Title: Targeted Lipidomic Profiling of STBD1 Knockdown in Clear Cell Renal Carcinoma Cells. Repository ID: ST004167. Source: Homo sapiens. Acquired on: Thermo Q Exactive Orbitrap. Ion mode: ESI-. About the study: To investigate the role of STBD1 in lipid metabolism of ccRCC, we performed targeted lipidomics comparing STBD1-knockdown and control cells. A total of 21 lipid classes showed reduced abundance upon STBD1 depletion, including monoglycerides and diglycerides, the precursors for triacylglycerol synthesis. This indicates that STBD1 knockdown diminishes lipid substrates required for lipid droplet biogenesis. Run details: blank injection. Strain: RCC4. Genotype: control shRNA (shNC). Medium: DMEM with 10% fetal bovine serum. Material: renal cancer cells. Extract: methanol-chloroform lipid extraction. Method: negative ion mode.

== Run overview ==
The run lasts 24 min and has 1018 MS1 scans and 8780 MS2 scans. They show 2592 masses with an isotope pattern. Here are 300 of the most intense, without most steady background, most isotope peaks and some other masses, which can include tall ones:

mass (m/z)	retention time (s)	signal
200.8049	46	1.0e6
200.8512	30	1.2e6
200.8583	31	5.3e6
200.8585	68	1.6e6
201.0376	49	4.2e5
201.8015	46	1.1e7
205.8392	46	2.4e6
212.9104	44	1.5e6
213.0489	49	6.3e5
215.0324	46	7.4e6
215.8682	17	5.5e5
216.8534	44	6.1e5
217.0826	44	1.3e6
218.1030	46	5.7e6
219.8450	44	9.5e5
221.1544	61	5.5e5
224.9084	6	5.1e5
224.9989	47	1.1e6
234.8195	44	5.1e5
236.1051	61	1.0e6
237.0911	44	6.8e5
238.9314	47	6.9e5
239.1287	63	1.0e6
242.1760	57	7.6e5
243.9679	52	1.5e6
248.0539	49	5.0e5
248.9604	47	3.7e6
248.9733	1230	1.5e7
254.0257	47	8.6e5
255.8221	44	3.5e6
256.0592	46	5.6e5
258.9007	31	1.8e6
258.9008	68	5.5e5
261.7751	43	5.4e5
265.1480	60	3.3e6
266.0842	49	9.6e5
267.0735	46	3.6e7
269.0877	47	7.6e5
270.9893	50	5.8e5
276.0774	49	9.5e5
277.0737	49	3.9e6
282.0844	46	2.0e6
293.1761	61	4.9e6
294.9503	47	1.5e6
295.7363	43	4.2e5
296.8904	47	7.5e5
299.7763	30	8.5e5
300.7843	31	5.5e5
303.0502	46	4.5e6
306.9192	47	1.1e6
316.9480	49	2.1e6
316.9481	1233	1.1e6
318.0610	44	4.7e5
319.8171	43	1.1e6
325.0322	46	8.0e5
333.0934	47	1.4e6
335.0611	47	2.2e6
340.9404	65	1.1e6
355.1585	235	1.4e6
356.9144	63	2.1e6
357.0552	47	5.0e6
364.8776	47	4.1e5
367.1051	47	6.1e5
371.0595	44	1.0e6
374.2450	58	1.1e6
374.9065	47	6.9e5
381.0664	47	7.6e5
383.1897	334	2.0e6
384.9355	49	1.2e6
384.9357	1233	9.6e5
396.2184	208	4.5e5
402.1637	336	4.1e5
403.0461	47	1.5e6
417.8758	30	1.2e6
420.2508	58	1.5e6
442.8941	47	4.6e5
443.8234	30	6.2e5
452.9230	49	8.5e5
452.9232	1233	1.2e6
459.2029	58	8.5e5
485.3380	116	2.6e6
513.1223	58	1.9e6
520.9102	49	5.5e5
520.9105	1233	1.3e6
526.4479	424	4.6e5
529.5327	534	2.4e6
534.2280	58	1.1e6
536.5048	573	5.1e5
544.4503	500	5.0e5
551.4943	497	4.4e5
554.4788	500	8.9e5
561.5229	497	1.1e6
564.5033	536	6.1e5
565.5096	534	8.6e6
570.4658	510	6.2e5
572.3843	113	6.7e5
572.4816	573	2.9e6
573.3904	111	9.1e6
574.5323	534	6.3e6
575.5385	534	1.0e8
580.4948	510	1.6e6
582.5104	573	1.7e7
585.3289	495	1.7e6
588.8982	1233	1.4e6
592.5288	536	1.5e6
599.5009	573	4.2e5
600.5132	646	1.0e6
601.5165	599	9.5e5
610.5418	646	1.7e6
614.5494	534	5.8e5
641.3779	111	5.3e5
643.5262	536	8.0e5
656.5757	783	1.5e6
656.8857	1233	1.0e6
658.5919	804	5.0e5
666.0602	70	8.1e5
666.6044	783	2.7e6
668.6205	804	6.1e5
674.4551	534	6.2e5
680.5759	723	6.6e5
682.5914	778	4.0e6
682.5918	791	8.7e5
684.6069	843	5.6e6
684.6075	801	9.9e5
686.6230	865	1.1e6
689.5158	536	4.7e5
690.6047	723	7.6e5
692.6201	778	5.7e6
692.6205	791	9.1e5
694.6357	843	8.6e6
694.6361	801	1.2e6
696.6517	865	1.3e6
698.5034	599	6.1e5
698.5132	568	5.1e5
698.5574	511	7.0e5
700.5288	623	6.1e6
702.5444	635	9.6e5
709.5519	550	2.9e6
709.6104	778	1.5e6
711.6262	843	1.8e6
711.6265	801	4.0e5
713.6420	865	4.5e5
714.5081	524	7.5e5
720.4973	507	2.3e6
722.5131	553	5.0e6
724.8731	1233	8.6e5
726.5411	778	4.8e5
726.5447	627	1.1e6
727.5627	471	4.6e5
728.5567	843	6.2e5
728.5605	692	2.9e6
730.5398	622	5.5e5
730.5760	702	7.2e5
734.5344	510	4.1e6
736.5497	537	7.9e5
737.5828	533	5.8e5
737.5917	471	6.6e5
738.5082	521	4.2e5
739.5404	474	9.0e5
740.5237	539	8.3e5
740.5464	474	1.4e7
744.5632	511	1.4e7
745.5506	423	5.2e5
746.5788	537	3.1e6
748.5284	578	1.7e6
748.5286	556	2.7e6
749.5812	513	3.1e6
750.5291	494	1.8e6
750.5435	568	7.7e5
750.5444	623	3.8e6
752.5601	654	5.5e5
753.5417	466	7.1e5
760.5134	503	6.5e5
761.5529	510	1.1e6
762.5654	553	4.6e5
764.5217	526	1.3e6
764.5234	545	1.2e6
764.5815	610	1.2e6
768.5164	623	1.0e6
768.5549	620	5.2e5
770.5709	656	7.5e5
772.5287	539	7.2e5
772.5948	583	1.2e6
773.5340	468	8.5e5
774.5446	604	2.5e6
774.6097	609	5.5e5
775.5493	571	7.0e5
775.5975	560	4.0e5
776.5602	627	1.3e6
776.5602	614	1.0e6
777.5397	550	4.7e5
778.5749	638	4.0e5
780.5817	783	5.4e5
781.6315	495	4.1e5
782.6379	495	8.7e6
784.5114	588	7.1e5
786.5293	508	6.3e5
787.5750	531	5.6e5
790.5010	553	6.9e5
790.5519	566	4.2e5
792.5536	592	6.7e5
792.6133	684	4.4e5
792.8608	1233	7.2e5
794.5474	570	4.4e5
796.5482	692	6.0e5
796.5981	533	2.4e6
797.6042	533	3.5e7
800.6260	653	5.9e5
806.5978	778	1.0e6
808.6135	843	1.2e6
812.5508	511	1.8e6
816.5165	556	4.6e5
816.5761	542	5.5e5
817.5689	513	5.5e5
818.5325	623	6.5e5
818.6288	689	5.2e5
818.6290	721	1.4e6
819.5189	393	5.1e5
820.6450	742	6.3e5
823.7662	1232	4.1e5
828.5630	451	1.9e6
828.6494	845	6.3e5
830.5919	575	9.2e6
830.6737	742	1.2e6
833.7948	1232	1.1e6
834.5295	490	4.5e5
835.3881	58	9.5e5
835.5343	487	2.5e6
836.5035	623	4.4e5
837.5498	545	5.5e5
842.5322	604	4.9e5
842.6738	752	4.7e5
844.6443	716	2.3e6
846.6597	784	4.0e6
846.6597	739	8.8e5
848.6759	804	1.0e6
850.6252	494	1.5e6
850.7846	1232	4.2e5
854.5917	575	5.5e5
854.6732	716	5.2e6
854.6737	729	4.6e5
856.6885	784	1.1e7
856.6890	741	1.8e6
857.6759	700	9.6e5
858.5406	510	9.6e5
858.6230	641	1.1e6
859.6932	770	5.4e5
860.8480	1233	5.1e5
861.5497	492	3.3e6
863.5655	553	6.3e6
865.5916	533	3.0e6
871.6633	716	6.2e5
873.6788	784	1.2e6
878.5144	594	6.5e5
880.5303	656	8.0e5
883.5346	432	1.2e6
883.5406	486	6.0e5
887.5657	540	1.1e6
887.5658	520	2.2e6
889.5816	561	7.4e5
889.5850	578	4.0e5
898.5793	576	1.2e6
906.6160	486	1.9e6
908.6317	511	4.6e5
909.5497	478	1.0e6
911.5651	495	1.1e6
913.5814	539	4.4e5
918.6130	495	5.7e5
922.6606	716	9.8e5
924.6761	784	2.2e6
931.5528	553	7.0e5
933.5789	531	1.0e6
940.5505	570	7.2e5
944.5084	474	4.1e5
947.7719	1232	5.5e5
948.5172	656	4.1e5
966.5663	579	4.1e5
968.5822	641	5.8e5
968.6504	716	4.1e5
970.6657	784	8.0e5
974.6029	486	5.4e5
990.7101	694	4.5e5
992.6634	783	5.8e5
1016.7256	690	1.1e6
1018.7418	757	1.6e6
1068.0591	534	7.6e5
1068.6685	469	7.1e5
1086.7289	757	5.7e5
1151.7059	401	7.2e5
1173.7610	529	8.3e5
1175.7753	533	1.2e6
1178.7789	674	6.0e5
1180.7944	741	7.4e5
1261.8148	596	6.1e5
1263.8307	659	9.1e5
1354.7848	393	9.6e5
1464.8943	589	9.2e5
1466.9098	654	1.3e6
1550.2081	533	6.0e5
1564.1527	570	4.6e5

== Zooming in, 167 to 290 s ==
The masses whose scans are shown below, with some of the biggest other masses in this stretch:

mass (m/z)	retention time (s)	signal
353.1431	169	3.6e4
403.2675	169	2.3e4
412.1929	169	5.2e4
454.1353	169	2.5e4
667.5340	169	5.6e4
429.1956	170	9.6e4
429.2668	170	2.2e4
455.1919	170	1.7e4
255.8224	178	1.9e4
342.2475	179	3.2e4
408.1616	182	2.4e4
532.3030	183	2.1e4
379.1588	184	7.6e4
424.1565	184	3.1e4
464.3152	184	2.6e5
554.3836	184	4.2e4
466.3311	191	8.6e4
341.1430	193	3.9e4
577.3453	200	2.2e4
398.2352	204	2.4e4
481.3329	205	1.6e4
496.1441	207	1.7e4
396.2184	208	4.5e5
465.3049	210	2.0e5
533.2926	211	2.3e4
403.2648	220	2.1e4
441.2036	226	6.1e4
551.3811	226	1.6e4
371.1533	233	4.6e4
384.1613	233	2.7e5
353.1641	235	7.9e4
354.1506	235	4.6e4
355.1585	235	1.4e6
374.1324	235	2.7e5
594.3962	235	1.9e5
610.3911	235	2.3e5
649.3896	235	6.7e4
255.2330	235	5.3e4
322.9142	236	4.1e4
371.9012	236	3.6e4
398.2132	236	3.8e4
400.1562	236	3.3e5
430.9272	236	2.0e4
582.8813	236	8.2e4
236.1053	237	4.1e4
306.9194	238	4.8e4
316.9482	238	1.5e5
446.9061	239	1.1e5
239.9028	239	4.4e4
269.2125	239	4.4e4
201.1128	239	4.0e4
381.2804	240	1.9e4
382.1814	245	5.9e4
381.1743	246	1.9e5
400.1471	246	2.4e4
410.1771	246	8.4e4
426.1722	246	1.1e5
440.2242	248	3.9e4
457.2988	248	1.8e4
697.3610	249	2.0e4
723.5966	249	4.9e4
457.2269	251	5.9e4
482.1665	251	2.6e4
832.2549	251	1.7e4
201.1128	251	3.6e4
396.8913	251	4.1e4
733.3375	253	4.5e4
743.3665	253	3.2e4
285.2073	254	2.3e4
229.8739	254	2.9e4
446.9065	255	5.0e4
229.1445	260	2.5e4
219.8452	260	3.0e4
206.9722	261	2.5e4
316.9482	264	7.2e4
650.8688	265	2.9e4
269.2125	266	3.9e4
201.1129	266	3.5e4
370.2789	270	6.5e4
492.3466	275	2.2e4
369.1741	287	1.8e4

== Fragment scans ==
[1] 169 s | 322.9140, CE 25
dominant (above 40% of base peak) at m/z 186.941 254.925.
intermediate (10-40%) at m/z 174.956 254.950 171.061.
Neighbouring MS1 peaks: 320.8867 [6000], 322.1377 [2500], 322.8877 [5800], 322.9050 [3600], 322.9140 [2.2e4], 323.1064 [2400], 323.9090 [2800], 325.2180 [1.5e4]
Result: Reads as inorganic or metal-containing ion.

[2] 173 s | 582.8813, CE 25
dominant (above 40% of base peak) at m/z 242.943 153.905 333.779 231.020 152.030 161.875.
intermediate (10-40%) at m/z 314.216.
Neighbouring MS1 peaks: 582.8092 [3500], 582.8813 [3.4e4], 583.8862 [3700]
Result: Reads as inorganic or metal-containing ion.

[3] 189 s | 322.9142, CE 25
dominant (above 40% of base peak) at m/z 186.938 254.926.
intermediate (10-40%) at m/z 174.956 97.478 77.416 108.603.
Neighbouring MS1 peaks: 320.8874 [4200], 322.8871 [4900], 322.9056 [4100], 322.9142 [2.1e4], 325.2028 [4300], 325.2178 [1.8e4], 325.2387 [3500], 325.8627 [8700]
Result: Reads as salt cluster ion (C2H6O7F3Na2K2-).

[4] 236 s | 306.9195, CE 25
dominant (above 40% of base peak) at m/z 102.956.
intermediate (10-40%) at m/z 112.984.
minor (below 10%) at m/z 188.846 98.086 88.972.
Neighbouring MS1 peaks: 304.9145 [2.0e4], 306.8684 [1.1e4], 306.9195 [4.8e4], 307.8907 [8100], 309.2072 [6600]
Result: Reads as inorganic or metal-containing ion.

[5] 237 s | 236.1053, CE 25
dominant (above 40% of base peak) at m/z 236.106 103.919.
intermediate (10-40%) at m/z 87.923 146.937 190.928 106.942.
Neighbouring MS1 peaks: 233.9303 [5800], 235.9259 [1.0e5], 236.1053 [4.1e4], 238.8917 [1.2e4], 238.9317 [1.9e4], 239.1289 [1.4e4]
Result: Reads as inorganic or metal-containing ion. The spectrum may be mixed.

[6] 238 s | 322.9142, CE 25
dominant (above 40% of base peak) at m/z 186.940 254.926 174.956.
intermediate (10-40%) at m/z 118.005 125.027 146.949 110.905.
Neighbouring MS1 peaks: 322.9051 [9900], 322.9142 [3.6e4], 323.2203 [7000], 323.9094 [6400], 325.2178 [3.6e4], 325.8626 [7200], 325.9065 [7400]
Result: Reads as salt cluster ion (C2H6O7F3Na2K2-).

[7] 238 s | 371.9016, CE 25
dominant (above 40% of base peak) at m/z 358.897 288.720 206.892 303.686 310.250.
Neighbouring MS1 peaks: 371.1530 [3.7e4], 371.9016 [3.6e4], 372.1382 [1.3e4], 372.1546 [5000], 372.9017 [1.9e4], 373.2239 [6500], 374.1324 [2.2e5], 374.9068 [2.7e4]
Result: Reads as inorganic or metal-containing ion.

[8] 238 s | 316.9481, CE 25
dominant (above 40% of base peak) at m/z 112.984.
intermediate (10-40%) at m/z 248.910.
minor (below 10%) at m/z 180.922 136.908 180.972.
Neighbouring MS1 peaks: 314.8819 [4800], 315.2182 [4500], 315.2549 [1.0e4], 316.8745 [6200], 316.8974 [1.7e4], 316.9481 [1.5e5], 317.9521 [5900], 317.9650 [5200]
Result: Reads as inorganic or metal-containing ion.

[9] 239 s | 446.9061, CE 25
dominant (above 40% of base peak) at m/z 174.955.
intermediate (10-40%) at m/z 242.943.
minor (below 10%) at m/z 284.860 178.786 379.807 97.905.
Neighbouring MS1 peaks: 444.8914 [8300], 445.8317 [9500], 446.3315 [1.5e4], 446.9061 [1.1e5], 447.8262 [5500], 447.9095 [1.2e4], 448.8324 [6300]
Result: Reads as inorganic or metal-containing ion.

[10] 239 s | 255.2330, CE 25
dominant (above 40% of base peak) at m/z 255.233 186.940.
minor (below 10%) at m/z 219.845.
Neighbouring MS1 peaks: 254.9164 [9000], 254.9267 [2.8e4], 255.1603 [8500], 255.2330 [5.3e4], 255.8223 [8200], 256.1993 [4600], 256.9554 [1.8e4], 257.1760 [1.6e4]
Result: Best ion formula, uncertain: C16H31O2-.

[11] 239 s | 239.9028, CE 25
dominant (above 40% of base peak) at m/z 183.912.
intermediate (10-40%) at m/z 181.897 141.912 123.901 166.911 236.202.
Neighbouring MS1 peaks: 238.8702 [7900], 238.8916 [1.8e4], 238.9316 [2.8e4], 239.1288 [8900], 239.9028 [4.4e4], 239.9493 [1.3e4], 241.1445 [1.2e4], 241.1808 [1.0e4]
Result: Reads as inorganic or metal-containing ion.

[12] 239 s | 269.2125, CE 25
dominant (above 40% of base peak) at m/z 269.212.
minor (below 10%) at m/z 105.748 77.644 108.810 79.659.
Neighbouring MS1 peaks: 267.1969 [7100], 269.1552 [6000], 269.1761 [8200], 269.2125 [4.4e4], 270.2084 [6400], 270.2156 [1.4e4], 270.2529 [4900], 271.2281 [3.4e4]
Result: Best ion formula, uncertain: C16H29O3-. This scan alone may not settle the call.

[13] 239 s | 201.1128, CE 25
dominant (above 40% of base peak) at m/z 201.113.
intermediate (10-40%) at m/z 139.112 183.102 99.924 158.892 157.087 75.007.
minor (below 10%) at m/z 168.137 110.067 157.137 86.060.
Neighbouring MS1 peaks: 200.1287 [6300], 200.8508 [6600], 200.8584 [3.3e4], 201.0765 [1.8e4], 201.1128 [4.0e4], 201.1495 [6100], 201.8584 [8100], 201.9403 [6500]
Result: Best ion formula, uncertain: C10H17O4-. This scan alone may not settle the call. The spectrum may be mixed.

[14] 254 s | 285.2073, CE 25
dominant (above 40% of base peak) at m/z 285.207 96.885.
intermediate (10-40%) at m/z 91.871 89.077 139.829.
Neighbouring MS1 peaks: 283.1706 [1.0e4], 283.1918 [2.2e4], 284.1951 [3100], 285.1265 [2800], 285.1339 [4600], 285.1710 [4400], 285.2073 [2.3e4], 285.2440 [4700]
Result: Best ion formula, uncertain: C16H29O4-. Much of the strong signal is not assigned to this ion.

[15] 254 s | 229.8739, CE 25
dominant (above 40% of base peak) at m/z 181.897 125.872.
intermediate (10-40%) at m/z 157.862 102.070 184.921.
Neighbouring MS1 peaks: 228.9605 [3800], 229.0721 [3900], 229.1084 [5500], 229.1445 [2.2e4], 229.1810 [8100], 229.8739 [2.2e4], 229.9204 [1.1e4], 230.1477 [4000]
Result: Reads as inorganic or metal-containing ion.

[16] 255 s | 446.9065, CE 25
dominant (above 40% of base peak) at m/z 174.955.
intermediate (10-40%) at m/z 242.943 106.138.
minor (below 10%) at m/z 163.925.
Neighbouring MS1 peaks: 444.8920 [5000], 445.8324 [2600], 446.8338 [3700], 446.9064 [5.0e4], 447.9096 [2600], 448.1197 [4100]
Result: Reads as inorganic or metal-containing ion.

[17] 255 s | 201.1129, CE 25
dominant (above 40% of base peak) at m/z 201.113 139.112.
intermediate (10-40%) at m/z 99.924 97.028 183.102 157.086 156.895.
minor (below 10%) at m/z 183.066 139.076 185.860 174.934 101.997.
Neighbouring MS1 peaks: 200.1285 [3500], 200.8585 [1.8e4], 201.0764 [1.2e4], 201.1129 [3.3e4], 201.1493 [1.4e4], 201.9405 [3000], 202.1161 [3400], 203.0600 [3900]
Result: Best ion formula, uncertain: C10H17O4-. This scan alone may not settle the call. The spectrum may be mixed.

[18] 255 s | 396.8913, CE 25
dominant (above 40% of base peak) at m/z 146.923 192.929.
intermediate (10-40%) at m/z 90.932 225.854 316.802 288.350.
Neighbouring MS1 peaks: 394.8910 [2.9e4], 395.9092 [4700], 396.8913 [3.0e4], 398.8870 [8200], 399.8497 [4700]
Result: Reads as inorganic or metal-containing ion. This scan alone may not settle the call.

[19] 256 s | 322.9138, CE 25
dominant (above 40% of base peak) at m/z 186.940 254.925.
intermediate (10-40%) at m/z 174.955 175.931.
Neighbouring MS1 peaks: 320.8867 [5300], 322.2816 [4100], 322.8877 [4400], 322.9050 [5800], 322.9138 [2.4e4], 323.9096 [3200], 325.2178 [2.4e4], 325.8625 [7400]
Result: Reads as salt cluster ion (C2H6O7F3Na2K2-).

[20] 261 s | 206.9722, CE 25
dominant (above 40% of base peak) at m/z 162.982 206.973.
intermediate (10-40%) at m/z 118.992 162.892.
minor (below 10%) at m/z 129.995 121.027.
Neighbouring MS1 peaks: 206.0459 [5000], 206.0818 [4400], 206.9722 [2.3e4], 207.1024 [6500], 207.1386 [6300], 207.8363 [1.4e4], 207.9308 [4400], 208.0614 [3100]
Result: Reads as inorganic or metal-containing ion. This scan alone may not settle the call.

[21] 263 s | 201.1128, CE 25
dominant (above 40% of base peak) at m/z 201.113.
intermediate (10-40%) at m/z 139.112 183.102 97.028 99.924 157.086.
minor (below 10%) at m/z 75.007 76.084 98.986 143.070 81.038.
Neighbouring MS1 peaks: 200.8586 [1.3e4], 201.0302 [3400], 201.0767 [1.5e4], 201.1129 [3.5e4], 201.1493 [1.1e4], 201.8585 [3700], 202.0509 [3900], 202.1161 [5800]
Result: Best ion formula, uncertain: C10H17O4-. This scan alone may not settle the call. The spectrum may be mixed.

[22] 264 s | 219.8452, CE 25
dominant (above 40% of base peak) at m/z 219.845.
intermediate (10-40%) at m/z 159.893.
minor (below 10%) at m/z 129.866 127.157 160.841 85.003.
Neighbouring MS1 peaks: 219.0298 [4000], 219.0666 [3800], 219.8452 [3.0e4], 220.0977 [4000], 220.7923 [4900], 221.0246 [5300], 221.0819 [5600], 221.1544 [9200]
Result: Reads as inorganic or metal-containing ion.

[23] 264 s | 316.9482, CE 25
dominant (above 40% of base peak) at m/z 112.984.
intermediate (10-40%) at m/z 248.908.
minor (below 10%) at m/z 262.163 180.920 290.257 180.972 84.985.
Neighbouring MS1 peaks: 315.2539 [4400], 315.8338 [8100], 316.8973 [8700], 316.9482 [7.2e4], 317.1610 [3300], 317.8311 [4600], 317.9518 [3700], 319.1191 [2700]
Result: Reads as inorganic or metal-containing ion.

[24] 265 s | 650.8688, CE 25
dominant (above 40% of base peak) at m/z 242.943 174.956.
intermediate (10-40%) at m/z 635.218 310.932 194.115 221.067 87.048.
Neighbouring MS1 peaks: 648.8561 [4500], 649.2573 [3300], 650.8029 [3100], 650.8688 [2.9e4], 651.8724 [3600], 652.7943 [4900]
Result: Reads as inorganic or metal-containing ion. This scan alone may not settle the call.

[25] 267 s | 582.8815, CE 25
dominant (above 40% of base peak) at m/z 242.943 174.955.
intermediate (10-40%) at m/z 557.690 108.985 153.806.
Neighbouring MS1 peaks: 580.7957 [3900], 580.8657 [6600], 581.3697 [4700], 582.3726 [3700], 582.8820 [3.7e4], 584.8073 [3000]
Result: Reads as inorganic or metal-containing ion.

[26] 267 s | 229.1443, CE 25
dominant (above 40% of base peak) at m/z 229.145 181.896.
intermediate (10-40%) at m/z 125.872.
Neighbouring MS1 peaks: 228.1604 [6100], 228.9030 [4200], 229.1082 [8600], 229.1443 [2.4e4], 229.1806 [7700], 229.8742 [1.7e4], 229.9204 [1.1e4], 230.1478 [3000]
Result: Best ion formula, uncertain: C12H21O4-. This scan alone may not settle the call.

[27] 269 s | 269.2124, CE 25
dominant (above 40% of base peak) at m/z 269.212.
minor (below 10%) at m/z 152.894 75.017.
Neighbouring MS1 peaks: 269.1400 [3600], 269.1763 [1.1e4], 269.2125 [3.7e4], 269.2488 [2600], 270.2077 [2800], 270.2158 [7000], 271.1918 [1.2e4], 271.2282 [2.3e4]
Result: Best ion formula, uncertain: C16H29O3-. This scan alone may not settle the call.

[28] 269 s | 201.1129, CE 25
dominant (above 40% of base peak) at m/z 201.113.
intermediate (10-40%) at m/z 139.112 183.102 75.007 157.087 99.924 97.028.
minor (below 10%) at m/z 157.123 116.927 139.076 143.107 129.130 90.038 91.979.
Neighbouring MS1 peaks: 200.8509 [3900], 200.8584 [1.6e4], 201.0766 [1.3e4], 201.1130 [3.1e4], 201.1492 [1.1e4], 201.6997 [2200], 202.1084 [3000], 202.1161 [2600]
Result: Best ion formula, uncertain: C10H17O4-. The spectrum may be mixed.

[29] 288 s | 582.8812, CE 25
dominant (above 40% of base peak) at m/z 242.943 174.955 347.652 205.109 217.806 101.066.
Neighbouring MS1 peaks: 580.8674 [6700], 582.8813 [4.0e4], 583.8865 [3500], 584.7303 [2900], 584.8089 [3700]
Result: Reads as inorganic or metal-containing ion.

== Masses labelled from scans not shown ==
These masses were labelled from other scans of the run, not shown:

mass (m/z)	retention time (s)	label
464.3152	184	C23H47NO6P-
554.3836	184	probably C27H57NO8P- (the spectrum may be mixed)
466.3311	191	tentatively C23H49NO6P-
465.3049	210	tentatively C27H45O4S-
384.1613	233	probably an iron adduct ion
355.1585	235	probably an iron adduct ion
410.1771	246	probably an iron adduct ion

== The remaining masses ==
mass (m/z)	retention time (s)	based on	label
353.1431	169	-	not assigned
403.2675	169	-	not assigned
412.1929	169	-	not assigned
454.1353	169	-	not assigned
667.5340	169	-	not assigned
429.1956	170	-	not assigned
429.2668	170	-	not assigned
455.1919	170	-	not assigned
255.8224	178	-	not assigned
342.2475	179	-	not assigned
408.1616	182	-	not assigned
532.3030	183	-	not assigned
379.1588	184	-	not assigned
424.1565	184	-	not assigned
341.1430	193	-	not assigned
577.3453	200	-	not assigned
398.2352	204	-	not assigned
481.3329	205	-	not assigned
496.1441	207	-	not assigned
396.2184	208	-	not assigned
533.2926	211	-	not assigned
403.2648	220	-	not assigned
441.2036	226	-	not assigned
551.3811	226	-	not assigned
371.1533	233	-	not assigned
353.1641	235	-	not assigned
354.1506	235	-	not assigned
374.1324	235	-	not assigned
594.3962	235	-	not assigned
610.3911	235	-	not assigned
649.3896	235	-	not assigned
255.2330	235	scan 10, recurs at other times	tentatively C16H31O2- (perhaps background, or a peak's tail)
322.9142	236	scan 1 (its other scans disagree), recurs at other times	probably an inorganic or metal-containing ion (perhaps background, or a peak's tail)
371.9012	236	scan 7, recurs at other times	probably an inorganic or metal-containing ion (perhaps background, or a peak's tail)
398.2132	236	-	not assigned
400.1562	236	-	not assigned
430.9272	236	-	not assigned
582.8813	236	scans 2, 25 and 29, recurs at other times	probably an inorganic or metal-containing ion (perhaps background, or a peak's tail)
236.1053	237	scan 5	probably an inorganic or metal-containing ion
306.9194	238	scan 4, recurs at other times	probably an inorganic or metal-containing ion (perhaps background, or a peak's tail)
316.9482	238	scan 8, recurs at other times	probably an inorganic or metal-containing ion (perhaps background, or a peak's tail)
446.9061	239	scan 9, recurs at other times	probably an inorganic or metal-containing ion (perhaps background, or a peak's tail)
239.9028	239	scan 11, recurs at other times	probably an inorganic or metal-containing ion (perhaps background, or a peak's tail)
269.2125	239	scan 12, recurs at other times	tentatively C16H29O3- (perhaps background, or a peak's tail)
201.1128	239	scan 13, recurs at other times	tentatively C10H17O4- (the spectrum may be mixed) (perhaps background, or a peak's tail)
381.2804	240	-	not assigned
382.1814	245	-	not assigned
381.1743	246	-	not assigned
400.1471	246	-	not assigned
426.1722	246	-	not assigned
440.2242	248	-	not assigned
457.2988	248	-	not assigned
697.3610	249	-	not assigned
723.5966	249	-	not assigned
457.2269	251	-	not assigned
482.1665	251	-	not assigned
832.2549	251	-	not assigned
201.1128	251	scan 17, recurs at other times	tentatively C10H17O4- (the spectrum may be mixed) (perhaps background, or a peak's tail)
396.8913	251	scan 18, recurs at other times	probably an inorganic or metal-containing ion (perhaps background, or a peak's tail)
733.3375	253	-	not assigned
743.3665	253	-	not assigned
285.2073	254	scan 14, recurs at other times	tentatively C16H29O4- (the spectrum may be mixed) (perhaps background, or a peak's tail)
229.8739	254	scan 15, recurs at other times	probably an inorganic or metal-containing ion (perhaps background, or a peak's tail)
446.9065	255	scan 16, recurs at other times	probably an inorganic or metal-containing ion (perhaps background, or a peak's tail)
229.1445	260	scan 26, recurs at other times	tentatively C12H21O4- (perhaps background, or a peak's tail)
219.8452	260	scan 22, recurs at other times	probably an inorganic or metal-containing ion (perhaps background, or a peak's tail)
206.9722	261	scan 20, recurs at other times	probably an inorganic or metal-containing ion (perhaps background, or a peak's tail)
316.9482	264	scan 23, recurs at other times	probably an inorganic or metal-containing ion (perhaps background, or a peak's tail)
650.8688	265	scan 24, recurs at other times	probably an inorganic or metal-containing ion (perhaps background, or a peak's tail)
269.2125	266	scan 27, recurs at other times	tentatively C16H29O3- (perhaps background, or a peak's tail)
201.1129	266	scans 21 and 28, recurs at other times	tentatively C10H17O4- (the spectrum may be mixed) (perhaps background, or a peak's tail)
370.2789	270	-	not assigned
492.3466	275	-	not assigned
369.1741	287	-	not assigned